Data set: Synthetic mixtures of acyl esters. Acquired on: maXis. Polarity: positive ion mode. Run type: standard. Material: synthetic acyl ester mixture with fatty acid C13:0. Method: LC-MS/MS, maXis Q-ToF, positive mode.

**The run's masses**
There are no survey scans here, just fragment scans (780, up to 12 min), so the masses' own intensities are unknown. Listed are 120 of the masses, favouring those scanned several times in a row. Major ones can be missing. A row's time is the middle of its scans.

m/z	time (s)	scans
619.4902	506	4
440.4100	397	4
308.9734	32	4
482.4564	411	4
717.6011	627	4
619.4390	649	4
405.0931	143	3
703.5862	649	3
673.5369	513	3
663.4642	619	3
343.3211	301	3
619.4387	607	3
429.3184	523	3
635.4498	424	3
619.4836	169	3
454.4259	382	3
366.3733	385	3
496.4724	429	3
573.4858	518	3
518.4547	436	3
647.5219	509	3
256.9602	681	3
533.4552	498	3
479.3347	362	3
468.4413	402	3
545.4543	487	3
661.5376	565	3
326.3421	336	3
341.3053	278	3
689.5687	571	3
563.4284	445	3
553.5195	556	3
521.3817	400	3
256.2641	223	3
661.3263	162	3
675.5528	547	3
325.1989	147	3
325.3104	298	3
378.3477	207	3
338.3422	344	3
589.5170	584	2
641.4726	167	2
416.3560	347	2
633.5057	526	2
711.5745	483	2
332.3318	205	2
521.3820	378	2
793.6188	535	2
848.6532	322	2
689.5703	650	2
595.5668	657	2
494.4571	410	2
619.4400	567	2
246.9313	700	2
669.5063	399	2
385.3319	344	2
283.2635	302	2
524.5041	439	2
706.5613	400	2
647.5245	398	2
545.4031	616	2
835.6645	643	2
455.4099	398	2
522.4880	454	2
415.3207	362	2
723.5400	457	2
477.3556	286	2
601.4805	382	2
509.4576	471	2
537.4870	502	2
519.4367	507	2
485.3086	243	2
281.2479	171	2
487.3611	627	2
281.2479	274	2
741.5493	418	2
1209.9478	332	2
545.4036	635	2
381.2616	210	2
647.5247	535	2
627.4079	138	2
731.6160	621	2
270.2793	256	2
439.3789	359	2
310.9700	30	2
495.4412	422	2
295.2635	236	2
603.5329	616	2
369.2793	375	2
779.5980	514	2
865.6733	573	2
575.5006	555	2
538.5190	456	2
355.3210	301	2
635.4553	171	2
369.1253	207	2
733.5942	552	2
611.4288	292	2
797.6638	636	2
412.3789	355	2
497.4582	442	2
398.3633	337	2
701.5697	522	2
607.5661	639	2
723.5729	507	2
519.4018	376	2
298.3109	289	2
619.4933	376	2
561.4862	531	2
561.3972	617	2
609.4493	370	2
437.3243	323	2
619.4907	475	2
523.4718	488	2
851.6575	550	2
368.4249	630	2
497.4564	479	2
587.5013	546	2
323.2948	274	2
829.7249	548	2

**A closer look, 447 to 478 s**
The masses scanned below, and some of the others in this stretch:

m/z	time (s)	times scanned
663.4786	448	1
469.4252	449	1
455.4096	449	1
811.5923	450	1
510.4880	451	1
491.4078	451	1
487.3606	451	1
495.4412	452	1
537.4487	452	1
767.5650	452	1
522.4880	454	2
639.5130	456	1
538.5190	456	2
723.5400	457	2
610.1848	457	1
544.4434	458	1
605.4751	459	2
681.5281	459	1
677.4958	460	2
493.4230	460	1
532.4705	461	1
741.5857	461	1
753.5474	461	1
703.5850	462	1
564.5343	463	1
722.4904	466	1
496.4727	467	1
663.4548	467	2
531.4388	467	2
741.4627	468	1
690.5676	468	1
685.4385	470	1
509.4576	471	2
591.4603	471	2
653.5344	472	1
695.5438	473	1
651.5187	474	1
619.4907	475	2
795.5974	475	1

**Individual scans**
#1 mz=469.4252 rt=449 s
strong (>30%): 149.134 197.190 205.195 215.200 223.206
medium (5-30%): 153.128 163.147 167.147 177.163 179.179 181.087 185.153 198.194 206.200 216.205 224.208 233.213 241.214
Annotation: Likely formula C29H56O4 ([M+H]+, ion C29H57O4+). Estimated probability 0.99.
Peak formulas, by exact mass:
- 223.206 = C15H27O+
- 215.200 = C13H27O2+
- 205.195 = C15H25+
- 197.190 = C13H25O+
- 185.153 = C11H21O2+
- 179.179 = C13H23+
- 177.163 = C13H21+
- 163.147 = C12H19+
- 153.128 = C10H17O+
Candidates for C29H56O4 [M+H]+, with the chance of each:
- 16-tridecanoyloxyhexadecanoic acid, CCCCCCCCCCCCC(=O)OCCCCCCCCCCCCCCCC(=O)O: 0.29
- 10-tridecanoyloxyhexadecanoic acid, CCCCCCCCCCCCC(=O)OC(CCCCCC)CCCCCCCCC(=O)O: 0.18
- 8-tridecanoyloxyhexadecanoic acid, CCCCCCCCCCCCC(=O)OC(CCCCCCCC)CCCCCCC(=O)O: 0.12
- none of these: 0.41

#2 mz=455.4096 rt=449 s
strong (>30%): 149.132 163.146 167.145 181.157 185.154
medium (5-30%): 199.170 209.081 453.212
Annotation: [M+H]+ of C28H54O4; a weak lead is 3-heptadecanoyloxyundecanoic acid, CCCCCCCCCCCCCCCCC(=O)OC(CCCCCCCC)CC(=O)O or something close to it.

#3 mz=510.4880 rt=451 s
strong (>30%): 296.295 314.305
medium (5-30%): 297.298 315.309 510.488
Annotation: Likely formula C32H63NO3 ([M+H]+, ion C32H64NO3+). Estimated probability 0.85.
Peak formulas, by exact mass:
- 510.488 = precursor
- 314.305 = C19H40NO2+
- 296.295 = C19H38NO+

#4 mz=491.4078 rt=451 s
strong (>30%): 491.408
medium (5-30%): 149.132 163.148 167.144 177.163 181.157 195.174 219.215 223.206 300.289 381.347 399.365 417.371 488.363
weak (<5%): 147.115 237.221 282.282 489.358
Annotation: Appears at about the same time as scan 1, and the two masses fit one molecule, C29H56O4, as [M+H]+ there and [M+Na]+ here. The ion is then C29H56NaO4+.
Peak formulas, by exact mass:
- 491.408 = precursor
- 417.371 = C28H49O2+
- 237.221 = C16H29O+
- 223.206 = C15H27O+
- 195.174 = C13H23O+
- 181.157 = C10H22NaO+
- 177.163 = C13H21+
- 167.144 = C11H19O+
- 163.148 = C12H19+
- 149.132 = C11H17+

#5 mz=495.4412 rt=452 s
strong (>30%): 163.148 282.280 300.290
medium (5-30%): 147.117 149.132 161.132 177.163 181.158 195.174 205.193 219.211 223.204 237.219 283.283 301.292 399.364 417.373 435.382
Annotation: Composition C31H59O4+; not identified further. Some main peaks are unassigned, so the spectrum may be mixed.

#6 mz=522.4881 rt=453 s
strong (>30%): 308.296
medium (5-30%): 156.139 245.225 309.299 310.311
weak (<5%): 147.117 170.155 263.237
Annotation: A weak lead: Cer 33:2;O2, C33H63NO3, [M+H]+. A better scan would help confirm this. Estimated probability 0.53.
Peak formulas, by exact mass:
- 310.311 = C20H40NO+
- 308.296 = C20H38NO+
- 263.237 = C18H31O+
- 156.139 = C9H18NO+
- 147.117 = C11H15+

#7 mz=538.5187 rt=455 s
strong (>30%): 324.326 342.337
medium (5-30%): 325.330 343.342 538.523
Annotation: Best ion formula, uncertain: C34H68NO3+. A better scan would help confirm this. Estimated probability 0.73.
Peak formulas, by exact mass:
- 538.523 = precursor
- 342.337 = C21H44NO2+
- 324.326 = C21H42NO+

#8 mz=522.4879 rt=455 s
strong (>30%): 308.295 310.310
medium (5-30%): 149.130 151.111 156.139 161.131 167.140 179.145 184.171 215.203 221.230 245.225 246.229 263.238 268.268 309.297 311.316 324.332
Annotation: Likely formula C33H63NO3 ([M+H]+, ion C33H64NO3+). A better scan would help confirm this. Estimated probability 0.72.
Peak formulas, by exact mass:
- 310.310 = C20H40NO+
- 308.295 = C20H38NO+
- 263.238 = C18H31O+
- 151.111 = C10H15O+

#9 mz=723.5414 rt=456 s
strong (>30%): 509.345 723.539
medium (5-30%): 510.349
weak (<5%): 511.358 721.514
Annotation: Best ion formula, uncertain: C39H77N2NaO6P+. A better scan would help confirm this.

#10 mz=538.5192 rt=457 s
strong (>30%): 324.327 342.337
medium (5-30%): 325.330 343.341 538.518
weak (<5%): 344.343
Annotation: Best ion formula, uncertain: C34H68NO3+. A better scan would help confirm this. Estimated probability 0.85.
Peak formulas, by exact mass:
- 538.518 = precursor
- 342.337 = C21H44NO2+
- 324.327 = C21H42NO+

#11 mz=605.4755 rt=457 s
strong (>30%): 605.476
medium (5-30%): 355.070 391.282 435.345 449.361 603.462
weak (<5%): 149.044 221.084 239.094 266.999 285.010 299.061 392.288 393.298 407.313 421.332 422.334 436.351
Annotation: Best ion formula, uncertain: C35H66NaO6+. A better scan would help confirm this.

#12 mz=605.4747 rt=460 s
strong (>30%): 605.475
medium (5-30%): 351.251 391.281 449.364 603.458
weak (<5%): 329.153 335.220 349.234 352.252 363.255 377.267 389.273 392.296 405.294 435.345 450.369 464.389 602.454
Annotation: Best ion formula, uncertain: C35H66NaO6+. A better scan would help confirm this.

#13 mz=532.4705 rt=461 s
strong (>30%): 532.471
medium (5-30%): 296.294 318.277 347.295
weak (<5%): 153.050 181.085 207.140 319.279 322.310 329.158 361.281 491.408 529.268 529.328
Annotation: Best ion formula, uncertain: C32H63NNaO3+. Another ion of the same compound would help confirm this.

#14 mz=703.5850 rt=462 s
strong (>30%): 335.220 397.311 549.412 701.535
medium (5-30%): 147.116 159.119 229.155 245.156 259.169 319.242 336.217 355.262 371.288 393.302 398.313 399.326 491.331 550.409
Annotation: Best ion formula, uncertain: C42H80NaO6+. A better scan would help confirm this.

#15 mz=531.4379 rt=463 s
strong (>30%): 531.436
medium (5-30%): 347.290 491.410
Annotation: Best ion formula, uncertain: C32H60NaO4+. A better scan would help confirm this.

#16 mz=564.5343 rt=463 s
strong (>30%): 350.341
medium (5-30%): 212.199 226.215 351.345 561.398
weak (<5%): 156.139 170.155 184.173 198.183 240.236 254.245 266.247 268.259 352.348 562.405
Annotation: Candidate ion formulas, none certain: C36H70NO3+ 0.19.

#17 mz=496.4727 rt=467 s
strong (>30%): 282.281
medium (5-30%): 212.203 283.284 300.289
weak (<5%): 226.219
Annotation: Composition C31H62NO3+; not identified further. A better scan would help confirm this.

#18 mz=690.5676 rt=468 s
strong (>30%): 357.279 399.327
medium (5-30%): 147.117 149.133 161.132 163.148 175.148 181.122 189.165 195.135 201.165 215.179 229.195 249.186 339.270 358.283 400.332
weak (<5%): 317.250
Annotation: Best ion formula, uncertain: C42H76NO6+. Estimated probability 0.80.
Peak formulas, by exact mass:
- 399.327 = C27H43O2+
- 357.279 = C24H37O2+
- 229.195 = C17H25+
- 215.179 = C16H23+
- 181.122 = C11H17O2+
- 175.148 = C13H19+
- 163.148 = C12H19+
- 161.132 = C12H17+
- 149.133 = C11H17+
- 147.117 = C11H15+

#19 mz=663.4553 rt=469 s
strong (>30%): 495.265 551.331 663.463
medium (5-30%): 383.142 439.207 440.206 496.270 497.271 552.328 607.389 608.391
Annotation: Level 2: Tris(2,4-di-tert-butylphenyl)phosphate | C42H63O4P | [M+H]+ | CC(C)(C)c1ccc(OP(=O)(Oc2ccc(C(C)(C)C)cc2C(C)(C)C)Oc2ccc(C(C)(C)C)cc2C(C)(C)C)c(C(C)(C)C)c1.
Peak formulas, by exact mass:
- 607.389 = C38H56O4P+ (loss of C4H8)
- 495.265 = C30H40O4P+

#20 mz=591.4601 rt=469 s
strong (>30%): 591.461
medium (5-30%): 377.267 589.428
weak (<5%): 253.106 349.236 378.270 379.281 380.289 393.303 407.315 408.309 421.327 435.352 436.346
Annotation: Best ion formula, uncertain: C34H64NaO6+.
Peak formulas, by exact mass:
- 591.461 = precursor
- 407.315 = C25H43O4+
- 379.281 = C21H40NaO4+
- 377.267 = C21H38NaO4+

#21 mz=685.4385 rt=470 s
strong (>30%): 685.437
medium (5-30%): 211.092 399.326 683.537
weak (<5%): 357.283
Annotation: Comes out with scan 19, and the two masses fit one molecule, C42H63O4P, as [M+H]+ there and [M+Na]+ here. The ion is then C42H63NaO4P+.

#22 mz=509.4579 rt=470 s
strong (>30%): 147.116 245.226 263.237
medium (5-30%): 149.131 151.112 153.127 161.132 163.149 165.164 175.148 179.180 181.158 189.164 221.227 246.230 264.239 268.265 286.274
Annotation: Composition C32H61O4+; not identified further. Estimated probability 0.99.
Peak formulas, by exact mass:
- 263.237 = C18H31O+
- 245.226 = C18H29+
- 221.227 = C16H29+
- 189.164 = C14H21+
- 179.180 = C13H23+
- 175.148 = C13H19+
- 165.164 = C12H21+
- 161.132 = C12H17+
- 153.127 = C10H17O+
- 151.112 = C10H15O+
- 147.116 = C11H15+

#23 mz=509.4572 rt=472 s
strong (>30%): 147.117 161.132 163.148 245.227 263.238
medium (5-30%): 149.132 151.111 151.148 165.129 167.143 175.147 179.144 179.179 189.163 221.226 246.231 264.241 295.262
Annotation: Composition C32H61O4+; not identified further. Estimated probability 0.99. Likely class: Fatty Acyls.
Peak formulas, by exact mass:
- 295.262 = C19H35O2+
- 263.238 = C18H31O+
- 245.227 = C18H29+
- 221.226 = C16H29+
- 189.163 = C14H21+
- 179.179 = C13H23+
- 179.144 = C12H19O+
- 175.147 = C13H19+
- 167.143 = C11H19O+
- 163.148 = C12H19+
- 161.132 = C12H17+
- 151.148 = C11H19+
- 149.132 = C11H17+
- 147.117 = C11H15+

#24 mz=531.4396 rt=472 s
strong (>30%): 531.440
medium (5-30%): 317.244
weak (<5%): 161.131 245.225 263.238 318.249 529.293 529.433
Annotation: Best ion formula, uncertain: C32H60NaO4+. A better scan would help confirm this. Estimated probability 0.71.
Peak formulas, by exact mass:
- 317.244 = C19H34NaO2+
- 245.225 = C18H29+
Candidates for C32H60O4 [M+Na]+, with the chance of each:
- 10-undecanoyloxyhenicos-11-enoic acid, CCCCCCCCCC=CC(CCCCCCCCC(=O)O)OC(=O)CCCCCCCCCC: 0.29
- none of these: 0.71

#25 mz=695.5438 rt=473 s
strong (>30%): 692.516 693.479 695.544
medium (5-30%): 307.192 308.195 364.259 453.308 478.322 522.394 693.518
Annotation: Likely inorganic or metal-containing ion. Estimated probability 0.80.

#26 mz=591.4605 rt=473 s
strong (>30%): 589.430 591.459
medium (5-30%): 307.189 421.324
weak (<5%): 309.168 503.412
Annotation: Best ion formula, uncertain: C34H64NaO6+. A better scan would help confirm this.

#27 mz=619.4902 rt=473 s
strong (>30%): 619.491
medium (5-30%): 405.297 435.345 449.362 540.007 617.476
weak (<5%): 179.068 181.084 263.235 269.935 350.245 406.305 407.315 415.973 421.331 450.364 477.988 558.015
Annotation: Best ion formula, uncertain: C36H68NaO6+. A better scan would help confirm this.

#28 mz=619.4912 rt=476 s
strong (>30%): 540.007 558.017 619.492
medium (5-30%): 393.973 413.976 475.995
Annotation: Best ion formula, uncertain: C36H68NaO6+. A better scan would help confirm this.

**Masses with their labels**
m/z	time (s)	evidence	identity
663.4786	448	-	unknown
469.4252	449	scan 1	probably C29H56O4 [M+H]+
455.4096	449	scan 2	tentatively 3-heptadecanoyloxyundecanoic acid or an isomer, C28H54O4 [M+H]+
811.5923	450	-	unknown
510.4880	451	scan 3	probably C32H63NO3 [M+H]+
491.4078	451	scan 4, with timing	probably [M+Na]+ of the molecule that gives 469.4252 (C29H56O4)
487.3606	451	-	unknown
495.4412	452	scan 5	probably C31H59O4+ (the spectrum may be mixed)
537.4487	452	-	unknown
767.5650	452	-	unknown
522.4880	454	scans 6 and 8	tentatively Cer 33:2;O2, C33H63NO3 [M+H]+
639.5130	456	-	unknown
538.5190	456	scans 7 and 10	tentatively C34H68NO3+
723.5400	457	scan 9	tentatively C39H77N2NaO6P+
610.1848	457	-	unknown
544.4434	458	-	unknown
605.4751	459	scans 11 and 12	tentatively C35H66NaO6+
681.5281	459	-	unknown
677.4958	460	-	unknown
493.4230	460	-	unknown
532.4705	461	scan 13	tentatively C32H63NNaO3+
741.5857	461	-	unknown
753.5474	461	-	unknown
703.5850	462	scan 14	tentatively C42H80NaO6+
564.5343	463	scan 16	unknown
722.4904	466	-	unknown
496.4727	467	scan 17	probably C31H62NO3+
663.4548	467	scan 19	putatively Tris(2,4-di-tert-butylphenyl)phosphate, C42H63O4P [M+H]+, usually a lab contaminant
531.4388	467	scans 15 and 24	tentatively C32H60NaO4+
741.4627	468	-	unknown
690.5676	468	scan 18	tentatively C42H76NO6+
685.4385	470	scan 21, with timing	probably [M+Na]+ of the molecule that gives 663.4548 (putatively Tris(2,4-di-tert-butylphenyl)phosphate), usually a lab contaminant
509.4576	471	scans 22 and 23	C32H61O4+
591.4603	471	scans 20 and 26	tentatively C34H64NaO6+
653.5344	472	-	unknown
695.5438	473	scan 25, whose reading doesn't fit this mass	unknown
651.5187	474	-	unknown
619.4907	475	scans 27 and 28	tentatively C36H68NaO6+
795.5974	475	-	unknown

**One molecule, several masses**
- At 449 s, 2 masses probably come from one molecule, C29H56O4: 469.4252 [M+H]+ and 491.4078 [M+Na]+.
- At 467 s, 2 masses probably come from one molecule, putatively Tris(2,4-di-tert-butylphenyl)phosphate (C42H63O4P), usually a lab contaminant: 663.4548 [M+H]+ and 685.4385 [M+Na]+.